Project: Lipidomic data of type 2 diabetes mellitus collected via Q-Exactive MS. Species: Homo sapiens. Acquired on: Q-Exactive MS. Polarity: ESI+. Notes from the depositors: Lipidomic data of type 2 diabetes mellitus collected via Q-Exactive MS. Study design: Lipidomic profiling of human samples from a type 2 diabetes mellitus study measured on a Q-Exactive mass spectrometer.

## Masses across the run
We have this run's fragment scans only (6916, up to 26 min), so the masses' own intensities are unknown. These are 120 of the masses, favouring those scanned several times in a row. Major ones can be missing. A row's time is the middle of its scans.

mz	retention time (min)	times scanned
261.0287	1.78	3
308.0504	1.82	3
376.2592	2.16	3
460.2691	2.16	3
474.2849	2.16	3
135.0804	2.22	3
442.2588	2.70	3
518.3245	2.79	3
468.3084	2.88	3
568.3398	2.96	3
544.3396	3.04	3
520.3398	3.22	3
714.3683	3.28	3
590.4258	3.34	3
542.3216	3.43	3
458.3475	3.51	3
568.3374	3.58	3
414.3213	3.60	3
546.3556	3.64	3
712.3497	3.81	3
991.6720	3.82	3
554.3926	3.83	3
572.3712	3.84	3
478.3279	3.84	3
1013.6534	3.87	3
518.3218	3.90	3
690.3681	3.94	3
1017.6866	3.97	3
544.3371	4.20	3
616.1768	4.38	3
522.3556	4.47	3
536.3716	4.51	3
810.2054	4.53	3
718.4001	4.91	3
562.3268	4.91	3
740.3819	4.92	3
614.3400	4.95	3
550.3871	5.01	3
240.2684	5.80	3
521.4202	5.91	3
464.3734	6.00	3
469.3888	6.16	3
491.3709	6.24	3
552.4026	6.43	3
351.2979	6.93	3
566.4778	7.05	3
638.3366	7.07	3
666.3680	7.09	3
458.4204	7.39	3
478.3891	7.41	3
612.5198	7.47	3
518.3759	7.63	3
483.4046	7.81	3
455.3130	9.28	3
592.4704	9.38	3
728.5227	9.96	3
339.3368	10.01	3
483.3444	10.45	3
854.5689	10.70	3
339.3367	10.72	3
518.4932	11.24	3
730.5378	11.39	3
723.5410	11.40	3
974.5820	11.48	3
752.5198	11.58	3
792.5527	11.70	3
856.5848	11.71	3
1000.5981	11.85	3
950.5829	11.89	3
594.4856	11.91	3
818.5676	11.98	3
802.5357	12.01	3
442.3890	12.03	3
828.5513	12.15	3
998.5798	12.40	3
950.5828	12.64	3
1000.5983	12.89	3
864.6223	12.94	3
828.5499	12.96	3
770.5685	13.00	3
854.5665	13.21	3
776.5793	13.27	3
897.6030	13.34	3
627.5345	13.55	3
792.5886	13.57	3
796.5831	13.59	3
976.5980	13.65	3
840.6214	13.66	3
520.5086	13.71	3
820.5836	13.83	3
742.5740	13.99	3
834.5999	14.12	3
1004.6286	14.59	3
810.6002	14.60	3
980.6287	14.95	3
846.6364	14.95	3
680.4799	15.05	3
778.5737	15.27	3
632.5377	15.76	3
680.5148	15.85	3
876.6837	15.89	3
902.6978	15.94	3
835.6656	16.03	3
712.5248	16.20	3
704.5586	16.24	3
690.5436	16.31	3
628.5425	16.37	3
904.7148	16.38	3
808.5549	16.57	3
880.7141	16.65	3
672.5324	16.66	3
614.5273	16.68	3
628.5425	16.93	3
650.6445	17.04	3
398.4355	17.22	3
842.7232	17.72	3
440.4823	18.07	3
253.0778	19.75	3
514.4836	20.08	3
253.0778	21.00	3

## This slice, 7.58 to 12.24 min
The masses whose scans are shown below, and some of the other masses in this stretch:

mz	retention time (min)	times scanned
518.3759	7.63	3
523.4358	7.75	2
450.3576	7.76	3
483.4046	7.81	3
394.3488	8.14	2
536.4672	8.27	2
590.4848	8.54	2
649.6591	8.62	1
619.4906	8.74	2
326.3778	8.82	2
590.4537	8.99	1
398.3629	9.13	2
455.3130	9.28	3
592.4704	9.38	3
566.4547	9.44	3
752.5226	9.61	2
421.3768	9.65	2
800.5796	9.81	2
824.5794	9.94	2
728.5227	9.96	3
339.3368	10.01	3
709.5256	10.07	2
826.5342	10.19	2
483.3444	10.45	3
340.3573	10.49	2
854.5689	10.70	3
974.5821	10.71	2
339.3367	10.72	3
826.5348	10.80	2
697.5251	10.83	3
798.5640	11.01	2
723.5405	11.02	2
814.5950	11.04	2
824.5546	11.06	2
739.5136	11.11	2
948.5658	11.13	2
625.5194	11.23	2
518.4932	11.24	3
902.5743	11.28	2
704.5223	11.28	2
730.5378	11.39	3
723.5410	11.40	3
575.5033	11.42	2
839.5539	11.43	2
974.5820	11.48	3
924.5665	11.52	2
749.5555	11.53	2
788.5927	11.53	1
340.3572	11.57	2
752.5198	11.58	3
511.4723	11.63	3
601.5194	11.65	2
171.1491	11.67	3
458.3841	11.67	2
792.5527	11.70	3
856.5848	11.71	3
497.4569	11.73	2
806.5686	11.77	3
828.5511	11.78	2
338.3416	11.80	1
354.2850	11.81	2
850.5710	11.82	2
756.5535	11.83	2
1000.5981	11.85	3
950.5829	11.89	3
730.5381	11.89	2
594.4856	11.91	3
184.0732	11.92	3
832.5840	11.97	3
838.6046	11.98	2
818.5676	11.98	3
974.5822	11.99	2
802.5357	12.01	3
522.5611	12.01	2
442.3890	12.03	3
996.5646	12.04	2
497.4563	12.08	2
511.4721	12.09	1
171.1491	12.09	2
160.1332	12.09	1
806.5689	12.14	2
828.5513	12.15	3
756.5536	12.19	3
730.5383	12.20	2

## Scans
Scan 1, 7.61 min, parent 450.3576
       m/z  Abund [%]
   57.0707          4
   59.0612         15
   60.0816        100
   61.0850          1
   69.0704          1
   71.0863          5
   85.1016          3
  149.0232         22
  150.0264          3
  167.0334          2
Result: Composition C27H48NO4+; not identified further. Another ion of the same compound would help confirm this.
Peak assignments: 149.0232 C8H5O3+; 71.0863 C5H11+; 57.0707 C4H9+

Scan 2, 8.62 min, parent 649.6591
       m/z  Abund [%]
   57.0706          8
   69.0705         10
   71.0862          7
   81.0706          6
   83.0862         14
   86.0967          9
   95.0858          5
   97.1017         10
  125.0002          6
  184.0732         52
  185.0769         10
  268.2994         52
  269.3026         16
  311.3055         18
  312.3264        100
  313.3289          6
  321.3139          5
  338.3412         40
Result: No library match. No confident formula. By mass alone: 97.1017 C7H13+, 95.0858 C7H11+, 86.0967 C5H12N+, 83.0862 C6H11+, 81.0706 C6H9+, 71.0862 C5H11+, 69.0705 C5H9+.

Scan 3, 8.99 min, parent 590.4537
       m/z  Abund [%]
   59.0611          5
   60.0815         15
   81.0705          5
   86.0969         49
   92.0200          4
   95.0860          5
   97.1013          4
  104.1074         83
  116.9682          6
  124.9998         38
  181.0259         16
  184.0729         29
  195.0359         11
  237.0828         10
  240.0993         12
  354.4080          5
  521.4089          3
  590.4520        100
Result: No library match. Candidate ion formulas, none certain: C32H65NO6P+ 0.57. If C32H65NO6P+: fragments: 240.0993 C8H19NO5P+, 184.0729 C5H15NO4P+, 181.0259 C5H10O5P+, 124.9998 C2H6O4P+, 104.1074 C5H14NO+, 97.1013 C7H13+, 95.0860 C7H11+, 86.0969 C5H12N+, 81.0705 C6H9+, 60.0815 C3H10N+.

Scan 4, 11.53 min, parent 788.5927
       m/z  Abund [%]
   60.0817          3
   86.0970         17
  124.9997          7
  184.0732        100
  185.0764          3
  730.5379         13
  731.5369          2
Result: Ion formula probably C42H83N3O8P+.
Peak assignments: 730.5379 C40H77NO8P+ loss of C2H6N2; 124.9997 C2H6O4P+; 86.0970 C5H12N+

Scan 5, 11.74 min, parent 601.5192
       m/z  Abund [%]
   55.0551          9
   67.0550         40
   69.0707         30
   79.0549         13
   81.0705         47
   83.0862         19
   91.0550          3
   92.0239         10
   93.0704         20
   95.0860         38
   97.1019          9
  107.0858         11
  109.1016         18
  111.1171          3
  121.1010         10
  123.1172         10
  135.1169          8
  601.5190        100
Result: Likely formula C39H70O5 ([M+H-H2O]+, ion C39H69O4+). Class: Glycerolipids.
Peak assignments: 601.5190 C39H69O4+ precursor; 135.1169 C10H15+; 123.1172 C9H15+; 121.1010 C9H13+; 111.1171 C8H15+; 109.1016 C8H13+; 107.0858 C8H11+; 97.1019 C7H13+; 95.0860 C7H11+; 93.0704 C7H9+; 91.0550 C7H7+; 83.0862 C6H11+; 81.0705 C6H9+; 79.0549 C6H7+; 69.0707 C5H9+; 67.0550 C5H7+; 55.0551 C4H7+

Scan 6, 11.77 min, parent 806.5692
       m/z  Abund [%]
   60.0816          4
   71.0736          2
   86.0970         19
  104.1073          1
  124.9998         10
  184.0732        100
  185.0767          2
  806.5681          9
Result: [M+H]+ of PC 38:6, C46H80NO8P (rule-based lipid annotation).
Peak assignments: 806.5681 C46H81NO8P+ precursor; 184.0732 C5H15NO4P+; 124.9998 C2H6O4P+; 86.0970 C5H12N+; 60.0816 C3H10N+

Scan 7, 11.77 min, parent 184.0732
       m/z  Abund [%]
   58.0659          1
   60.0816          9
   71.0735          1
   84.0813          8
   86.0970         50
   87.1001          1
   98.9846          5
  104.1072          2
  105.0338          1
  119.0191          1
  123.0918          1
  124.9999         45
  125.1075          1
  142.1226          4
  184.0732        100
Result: Composition C5H15NO4P+; not identified further. May be an in-source fragment.
Peak assignments: 184.0732 C5H15NO4P+ precursor; 124.9999 C2H6O4P+ loss of C3H9N; 98.9846 H4O4P+ loss of C5H11N; 86.0970 C5H12N+ loss of H3PO4; 84.0813 C5H10N+; 60.0816 C3H10N+

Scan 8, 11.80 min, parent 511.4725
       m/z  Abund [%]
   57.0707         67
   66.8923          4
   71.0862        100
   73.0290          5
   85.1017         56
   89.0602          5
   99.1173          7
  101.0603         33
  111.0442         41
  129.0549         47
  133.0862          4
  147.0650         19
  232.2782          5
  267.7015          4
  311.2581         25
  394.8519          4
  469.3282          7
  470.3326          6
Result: Composition C32H63O4+; not identified further. Class: Fatty Acyls.
Peak assignments: 311.2581 C19H35O3+; 147.0650 C6H11O4+; 129.0549 C6H9O3+; 111.0442 C6H7O2+; 101.0603 C5H9O2+; 99.1173 C7H15+; 85.1017 C6H13+; 73.0290 C3H5O2+; 71.0862 C5H11+; 57.0707 C4H9+

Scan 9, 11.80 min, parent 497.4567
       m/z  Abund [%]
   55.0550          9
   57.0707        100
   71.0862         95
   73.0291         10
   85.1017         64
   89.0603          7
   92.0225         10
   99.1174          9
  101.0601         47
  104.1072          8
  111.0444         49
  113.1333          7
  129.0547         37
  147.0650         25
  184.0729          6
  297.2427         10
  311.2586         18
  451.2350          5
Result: Composition C31H61O4+; not identified further. Class: Fatty Acyls.
Peak assignments: 311.2586 C19H35O3+; 297.2427 C18H33O3+; 147.0650 C6H11O4+; 129.0547 C6H9O3+; 113.1333 C8H17+; 111.0444 C6H7O2+; 101.0601 C5H9O2+; 99.1174 C7H15+; 85.1017 C6H13+; 73.0291 C3H5O2+; 71.0862 C5H11+; 57.0707 C4H9+; 55.0550 C4H7+

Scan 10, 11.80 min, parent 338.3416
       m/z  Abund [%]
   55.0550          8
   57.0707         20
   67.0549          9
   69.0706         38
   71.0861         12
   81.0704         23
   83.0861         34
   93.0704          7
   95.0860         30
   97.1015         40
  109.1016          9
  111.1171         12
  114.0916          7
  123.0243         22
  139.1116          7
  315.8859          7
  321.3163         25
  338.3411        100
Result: C22H43NO, [M+H]+: FA 22:1 amide or an isomer (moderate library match). Compound class: fatty acid amide.
Peak assignments: 338.3411 C22H44NO+ precursor; 321.3163 C22H41O+ loss of NH3; 139.1116 C9H15O+; 111.1171 C8H15+; 109.1016 C8H13+; 97.1015 C7H13+; 95.0860 C7H11+; 93.0704 C7H9+; 83.0861 C6H11+; 81.0704 C6H9+; 71.0861 C5H11+; 69.0706 C5H9+; 67.0549 C5H7+; 57.0707 C4H9+; 55.0550 C4H7+

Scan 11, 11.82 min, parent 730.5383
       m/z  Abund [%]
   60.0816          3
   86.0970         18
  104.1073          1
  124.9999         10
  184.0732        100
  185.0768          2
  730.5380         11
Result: Level 3: PC 32:2 | C40H76NO8P | [M+H]+.
Peak assignments: 730.5380 C40H77NO8P+ precursor; 184.0732 C5H15NO4P+; 124.9999 C2H6O4P+; 86.0970 C5H12N+

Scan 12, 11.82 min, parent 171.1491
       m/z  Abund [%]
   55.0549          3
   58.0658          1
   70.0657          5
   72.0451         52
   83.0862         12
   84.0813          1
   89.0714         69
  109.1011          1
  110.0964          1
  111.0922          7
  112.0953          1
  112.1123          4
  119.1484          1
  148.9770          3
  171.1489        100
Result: Likely formula C9H18N2O ([M+H]+, ion C9H19N2O+).
Possible structures for C9H18N2O [M+H]+ (probability): 3-Cyclohexyl-1,1-dimethylurea, CN(C)C(=O)NC1CCCCC1 (0.28); none of these (0.72)
Peak assignments: 171.1489 C9H19N2O+ precursor; 112.1123 C7H14N+ loss of C2H5NO; 111.0922 C6H11N2+ loss of C3H8O; 89.0714 C3H9N2O+ loss of C6H10; 83.0862 C6H11+ loss of C3H8N2O; 72.0451 C3H6NO+ loss of C6H13N; 70.0657 C4H8N+; 55.0549 C4H7+

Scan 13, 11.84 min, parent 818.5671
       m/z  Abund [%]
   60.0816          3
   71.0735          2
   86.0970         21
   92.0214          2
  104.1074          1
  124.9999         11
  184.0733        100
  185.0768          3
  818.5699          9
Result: Composition C47H81NO8P+; not identified further. Class: Glycerophospholipids.
Peak assignments: 818.5699 C47H81NO8P+ precursor; 184.0733 C5H15NO4P+; 124.9999 C2H6O4P+; 86.0970 C5H12N+

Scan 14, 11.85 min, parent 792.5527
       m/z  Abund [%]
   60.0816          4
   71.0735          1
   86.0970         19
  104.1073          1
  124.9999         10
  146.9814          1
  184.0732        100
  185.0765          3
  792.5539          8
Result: Composition C45H79NO8P+; not identified further. Class: Glycerophospholipids.
Peak assignments: 792.5539 C45H79NO8P+ precursor; 184.0732 C5H15NO4P+; 124.9999 C2H6O4P+; 86.0970 C5H12N+

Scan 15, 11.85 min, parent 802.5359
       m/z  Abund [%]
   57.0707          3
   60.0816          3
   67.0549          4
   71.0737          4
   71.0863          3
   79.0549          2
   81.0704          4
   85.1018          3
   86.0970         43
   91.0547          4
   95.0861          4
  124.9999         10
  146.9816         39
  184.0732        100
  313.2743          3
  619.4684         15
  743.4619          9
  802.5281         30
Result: Composition C44H78NNaO8P+; not identified further. Class: Glycerophospholipids.
Peak assignments: 743.4619 C41H69NaO8P+ loss of C3H9N; 619.4684 C32H69NaO7P+; 146.9816 C2H5NaO4P+; 95.0861 C7H11+; 86.0970 C5H12N+

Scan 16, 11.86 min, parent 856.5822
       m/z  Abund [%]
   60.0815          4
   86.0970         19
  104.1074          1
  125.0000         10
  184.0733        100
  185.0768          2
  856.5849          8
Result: [M+H]+ of PC 42:9, C50H82NO8P (rule-based lipid annotation).
Peak assignments: 856.5849 C50H83NO8P+ precursor; 184.0733 C5H15NO4P+; 125.0000 C2H6O4P+; 86.0970 C5H12N+

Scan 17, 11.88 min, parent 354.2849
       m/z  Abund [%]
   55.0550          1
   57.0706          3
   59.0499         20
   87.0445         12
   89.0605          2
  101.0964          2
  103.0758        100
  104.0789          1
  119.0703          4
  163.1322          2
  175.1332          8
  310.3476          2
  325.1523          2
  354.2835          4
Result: Likely formula C17H36O6 ([M+NH4]+, ion C17H40NO6+). Class: Organooxygen compounds.
Possible structures for C17H36O6 [M+NH4]+ (probability): CCCCOCCOCCOCOCCOCCOCCCC (0.42); none of these (0.58)
Peak assignments: 354.2835 C17H40NO6+ precursor; 175.1332 C9H19O3+; 103.0758 C5H11O2+; 87.0445 C4H7O2+; 59.0499 C3H7O+

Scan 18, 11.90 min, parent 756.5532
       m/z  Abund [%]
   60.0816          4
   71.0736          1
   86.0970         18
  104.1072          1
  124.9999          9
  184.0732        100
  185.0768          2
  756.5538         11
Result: [M+H]+ of PC 34:3, C42H78NO8P (rule-based lipid annotation).
Peak assignments: 756.5538 C42H79NO8P+ precursor; 184.0732 C5H15NO4P+; 124.9999 C2H6O4P+; 86.0970 C5H12N+

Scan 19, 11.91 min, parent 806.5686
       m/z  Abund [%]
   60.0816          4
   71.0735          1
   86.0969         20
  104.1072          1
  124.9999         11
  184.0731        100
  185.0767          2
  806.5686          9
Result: [M+H]+ of PC 38:6, C46H80NO8P (rule-based lipid annotation).
Peak assignments: 806.5686 C46H81NO8P+ precursor; 184.0731 C5H15NO4P+; 124.9999 C2H6O4P+; 86.0969 C5H12N+

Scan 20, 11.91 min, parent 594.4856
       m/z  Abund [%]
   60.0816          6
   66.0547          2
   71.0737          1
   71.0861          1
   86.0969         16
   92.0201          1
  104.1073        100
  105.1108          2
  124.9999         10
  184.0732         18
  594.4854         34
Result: Composition C32H69NO6P+; not identified further.
Peak assignments: 594.4854 C32H69NO6P+ precursor; 184.0732 C5H15NO4P+; 124.9999 C2H6O4P+; 104.1073 C5H14NO+; 86.0969 C5H12N+; 60.0816 C3H10N+

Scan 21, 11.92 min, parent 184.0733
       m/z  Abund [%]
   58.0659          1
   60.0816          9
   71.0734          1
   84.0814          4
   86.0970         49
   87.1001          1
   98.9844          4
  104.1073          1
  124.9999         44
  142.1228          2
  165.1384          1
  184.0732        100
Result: Composition C5H15NO4P+; not identified further. May be an in-source fragment.
Peak assignments: 184.0732 C5H15NO4P+ precursor; 124.9999 C2H6O4P+ loss of C3H9N; 98.9844 H4O4P+ loss of C5H11N; 86.0970 C5H12N+ loss of H3PO4; 84.0814 C5H10N+; 60.0816 C3H10N+

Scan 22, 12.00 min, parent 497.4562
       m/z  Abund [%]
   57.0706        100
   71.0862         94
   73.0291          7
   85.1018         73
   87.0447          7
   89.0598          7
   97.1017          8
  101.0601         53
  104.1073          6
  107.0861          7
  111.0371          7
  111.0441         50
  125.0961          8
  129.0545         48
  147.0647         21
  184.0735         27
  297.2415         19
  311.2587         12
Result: Composition C31H61O4+; not identified further. Class: Fatty Acyls.
Peak assignments: 311.2587 C19H35O3+; 147.0647 C6H11O4+; 129.0545 C6H9O3+; 125.0961 C8H13O+; 111.0441 C6H7O2+; 107.0861 C8H11+; 101.0601 C5H9O2+; 97.1017 C7H13+; 87.0447 C4H7O2+; 85.1018 C6H13+; 73.0291 C3H5O2+; 71.0862 C5H11+; 57.0706 C4H9+

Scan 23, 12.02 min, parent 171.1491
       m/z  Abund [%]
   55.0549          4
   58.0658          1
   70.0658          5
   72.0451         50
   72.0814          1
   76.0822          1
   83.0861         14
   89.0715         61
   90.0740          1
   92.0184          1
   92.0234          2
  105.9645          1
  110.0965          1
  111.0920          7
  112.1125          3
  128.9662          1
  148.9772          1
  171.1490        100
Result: Likely formula C9H18N2O ([M+H]+, ion C9H19N2O+).
Possible structures for C9H18N2O [M+H]+ (probability): 3-Cyclohexyl-1,1-dimethylurea, CN(C)C(=O)NC1CCCCC1 (0.28); none of these (0.72)
Peak assignments: 171.1490 C9H19N2O+ precursor; 112.1125 C7H14N+ loss of C2H5NO; 111.0920 C6H11N2+ loss of C3H8O; 89.0715 C3H9N2O+ loss of C6H10; 83.0861 C6H11+ loss of C3H8N2O; 72.0451 C3H6NO+ loss of C6H13N; 70.0658 C4H8N+; 55.0549 C4H7+

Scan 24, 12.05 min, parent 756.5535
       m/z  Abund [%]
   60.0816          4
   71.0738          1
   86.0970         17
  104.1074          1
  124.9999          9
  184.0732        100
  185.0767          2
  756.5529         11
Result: Lipid: PC 34:3 (C42H78NO8P, [M+H]+).
Peak assignments: 756.5529 C42H79NO8P+ precursor; 184.0732 C5H15NO4P+; 124.9999 C2H6O4P+; 86.0970 C5H12N+

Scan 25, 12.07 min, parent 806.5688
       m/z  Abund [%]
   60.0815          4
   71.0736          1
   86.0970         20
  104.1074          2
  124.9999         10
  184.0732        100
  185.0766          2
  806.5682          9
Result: phosphatidylcholine; PC 38:6; C46H80NO8P; [M+H]+.
Peak assignments: 806.5682 C46H81NO8P+ precursor; 184.0732 C5H15NO4P+; 124.9999 C2H6O4P+; 86.0970 C5H12N+

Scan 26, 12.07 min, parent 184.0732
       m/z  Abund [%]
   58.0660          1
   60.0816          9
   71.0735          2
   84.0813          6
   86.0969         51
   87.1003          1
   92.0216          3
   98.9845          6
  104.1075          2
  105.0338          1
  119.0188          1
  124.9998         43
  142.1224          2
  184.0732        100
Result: Composition C5H15NO4P+; not identified further. May be an in-source fragment.
Peak assignments: 184.0732 C5H15NO4P+ precursor; 124.9998 C2H6O4P+ loss of C3H9N; 104.1075 C5H14NO+ loss of HPO3; 98.9845 H4O4P+ loss of C5H11N; 86.0969 C5H12N+ loss of H3PO4; 84.0813 C5H10N+; 60.0816 C3H10N+

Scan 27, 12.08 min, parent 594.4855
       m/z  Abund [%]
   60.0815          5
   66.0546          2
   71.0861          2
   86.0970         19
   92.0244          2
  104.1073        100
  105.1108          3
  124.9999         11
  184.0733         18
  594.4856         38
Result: Composition C32H69NO6P+; not identified further. Class: Glycerophospholipids.
Peak assignments: 594.4856 C32H69NO6P+ precursor; 184.0733 C5H15NO4P+; 124.9999 C2H6O4P+; 104.1073 C5H14NO+; 86.0970 C5H12N+; 60.0815 C3H10N+

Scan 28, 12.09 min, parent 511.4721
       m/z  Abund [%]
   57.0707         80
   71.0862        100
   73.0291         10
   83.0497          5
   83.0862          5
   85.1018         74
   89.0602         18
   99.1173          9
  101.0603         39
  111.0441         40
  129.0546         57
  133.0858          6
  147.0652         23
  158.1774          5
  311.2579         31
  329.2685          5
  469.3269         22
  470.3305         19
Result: Composition C32H63O4+; not identified further. Class: Fatty Acyls.
Peak assignments: 329.2685 C19H37O4+; 147.0652 C6H11O4+; 129.0546 C6H9O3+; 111.0441 C6H7O2+; 101.0603 C5H9O2+; 99.1173 C7H15+; 85.1018 C6H13+; 83.0862 C6H11+; 83.0497 C5H7O+; 73.0291 C3H5O2+; 71.0862 C5H11+; 57.0707 C4H9+

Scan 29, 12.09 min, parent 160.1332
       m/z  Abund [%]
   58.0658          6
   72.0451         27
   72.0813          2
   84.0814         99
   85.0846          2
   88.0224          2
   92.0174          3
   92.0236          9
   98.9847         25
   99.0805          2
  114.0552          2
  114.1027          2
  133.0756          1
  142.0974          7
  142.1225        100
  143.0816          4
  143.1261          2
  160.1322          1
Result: Composition C8H18NO2+; not identified further.
Peak assignments: 160.1322 C8H18NO2+ precursor; 142.1225 C8H16NO+ loss of H2O; 84.0814 C5H10N+ loss of C3H8O2; 72.0451 C3H6NO+ loss of C5H12O; 58.0658 C3H8N+

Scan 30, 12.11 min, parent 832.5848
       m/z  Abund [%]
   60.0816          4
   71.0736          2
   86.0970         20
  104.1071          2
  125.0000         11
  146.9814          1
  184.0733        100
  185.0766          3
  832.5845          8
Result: Level 3: PC 40:7 | C48H82NO8P | [M+H]+. Sum composition; the individual chains are not resolved.
Peak assignments: 832.5845 C48H83NO8P+ precursor; 184.0733 C5H15NO4P+; 125.0000 C2H6O4P+; 86.0970 C5H12N+

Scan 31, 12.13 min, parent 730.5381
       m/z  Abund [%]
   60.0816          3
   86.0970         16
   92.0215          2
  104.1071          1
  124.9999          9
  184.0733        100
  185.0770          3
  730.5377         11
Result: PC 32:2, C40H76NO8P, [M+H]+; phosphatidylcholine by its class-specific fragments.
Peak assignments: 730.5377 C40H77NO8P+ precursor; 184.0733 C5H15NO4P+; 124.9999 C2H6O4P+; 86.0970 C5H12N+

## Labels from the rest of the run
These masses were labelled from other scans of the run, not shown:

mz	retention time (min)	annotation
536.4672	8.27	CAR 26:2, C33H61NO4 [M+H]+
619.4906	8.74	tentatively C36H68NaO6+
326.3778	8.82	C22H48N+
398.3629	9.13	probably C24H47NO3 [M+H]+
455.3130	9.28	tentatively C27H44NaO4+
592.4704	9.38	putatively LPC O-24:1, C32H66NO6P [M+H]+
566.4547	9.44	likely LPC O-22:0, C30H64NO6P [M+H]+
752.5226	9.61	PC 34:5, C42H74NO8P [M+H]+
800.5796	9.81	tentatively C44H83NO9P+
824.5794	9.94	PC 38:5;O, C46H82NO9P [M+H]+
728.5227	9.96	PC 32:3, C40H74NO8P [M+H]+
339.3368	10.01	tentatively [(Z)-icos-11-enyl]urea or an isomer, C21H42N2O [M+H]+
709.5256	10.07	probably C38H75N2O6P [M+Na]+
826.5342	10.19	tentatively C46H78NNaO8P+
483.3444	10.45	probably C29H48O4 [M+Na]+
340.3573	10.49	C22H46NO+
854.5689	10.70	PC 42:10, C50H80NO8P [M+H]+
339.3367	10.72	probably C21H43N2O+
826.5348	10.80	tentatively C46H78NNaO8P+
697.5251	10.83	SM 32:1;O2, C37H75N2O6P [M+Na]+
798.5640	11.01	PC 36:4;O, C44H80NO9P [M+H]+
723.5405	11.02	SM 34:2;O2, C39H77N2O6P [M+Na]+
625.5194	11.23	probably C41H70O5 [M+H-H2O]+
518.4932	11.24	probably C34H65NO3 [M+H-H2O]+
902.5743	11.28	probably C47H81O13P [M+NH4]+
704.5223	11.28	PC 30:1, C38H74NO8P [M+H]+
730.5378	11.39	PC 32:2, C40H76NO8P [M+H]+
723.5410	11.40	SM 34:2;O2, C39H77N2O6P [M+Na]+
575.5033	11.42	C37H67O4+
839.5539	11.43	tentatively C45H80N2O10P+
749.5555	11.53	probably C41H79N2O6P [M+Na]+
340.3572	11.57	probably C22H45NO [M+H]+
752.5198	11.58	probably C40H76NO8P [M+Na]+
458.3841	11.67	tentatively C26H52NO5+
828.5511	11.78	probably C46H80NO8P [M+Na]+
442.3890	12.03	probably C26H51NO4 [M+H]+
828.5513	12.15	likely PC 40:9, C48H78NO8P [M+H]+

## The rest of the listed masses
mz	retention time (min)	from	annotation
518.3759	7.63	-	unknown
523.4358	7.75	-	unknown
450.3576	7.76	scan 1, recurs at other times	probably C27H48NO4+ (perhaps background, or a peak's tail)
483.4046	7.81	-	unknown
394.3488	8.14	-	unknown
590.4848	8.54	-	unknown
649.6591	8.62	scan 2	unknown
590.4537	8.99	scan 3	unknown
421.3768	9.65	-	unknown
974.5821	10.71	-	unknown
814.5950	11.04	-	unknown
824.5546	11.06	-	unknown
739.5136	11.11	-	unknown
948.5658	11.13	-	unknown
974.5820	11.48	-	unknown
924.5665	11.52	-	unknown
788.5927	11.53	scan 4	tentatively C42H83N3O8P+
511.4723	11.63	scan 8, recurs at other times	C32H63O4+ (perhaps background, or a peak's tail)
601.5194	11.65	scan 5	probably C39H70O5 [M+H-H2O]+
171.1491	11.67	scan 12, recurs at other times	probably C9H18N2O [M+H]+ (perhaps background, or a peak's tail)
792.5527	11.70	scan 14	C45H79NO8P+
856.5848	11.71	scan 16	PC 42:9, C50H82NO8P [M+H]+
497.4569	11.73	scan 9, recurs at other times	C31H61O4+ (perhaps background, or a peak's tail)
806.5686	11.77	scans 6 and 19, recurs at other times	PC 38:6, C46H80NO8P [M+H]+ (perhaps background, or a peak's tail)
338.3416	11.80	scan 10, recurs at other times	tentatively FA 22:1 amide or an isomer, C22H43NO [M+H]+, usually a lab contaminant (perhaps background, or a peak's tail)
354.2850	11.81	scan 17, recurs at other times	probably C17H36O6 [M+NH4]+ (perhaps background, or a peak's tail)
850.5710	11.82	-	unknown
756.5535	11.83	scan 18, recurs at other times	PC 34:3, C42H78NO8P [M+H]+ (perhaps background, or a peak's tail)
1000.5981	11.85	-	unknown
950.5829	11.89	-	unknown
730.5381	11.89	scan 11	PC 32:2, C40H76NO8P [M+H]+
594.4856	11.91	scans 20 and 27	C32H69NO6P+
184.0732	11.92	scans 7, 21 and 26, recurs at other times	C5H15NO4P+ (perhaps background, or a peak's tail)
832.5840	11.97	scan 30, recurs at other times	PC 40:7, C48H82NO8P [M+H]+ (perhaps background, or a peak's tail)
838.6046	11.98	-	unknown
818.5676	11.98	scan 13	C47H81NO8P+
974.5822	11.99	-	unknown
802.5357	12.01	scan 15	C44H78NNaO8P+
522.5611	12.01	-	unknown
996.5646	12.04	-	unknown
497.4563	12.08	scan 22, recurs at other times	C31H61O4+ (perhaps background, or a peak's tail)
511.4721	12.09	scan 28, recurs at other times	C32H63O4+ (perhaps background, or a peak's tail)
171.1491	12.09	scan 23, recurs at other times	probably C9H18N2O [M+H]+ (perhaps background, or a peak's tail)
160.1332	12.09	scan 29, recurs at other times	C8H18NO2+ (perhaps background, or a peak's tail)
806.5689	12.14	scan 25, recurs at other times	PC 38:6, C46H80NO8P [M+H]+ (perhaps background, or a peak's tail)
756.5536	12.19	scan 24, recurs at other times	PC 34:3, C42H78NO8P [M+H]+ (perhaps background, or a peak's tail)
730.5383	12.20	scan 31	PC 32:2, C40H76NO8P [M+H]+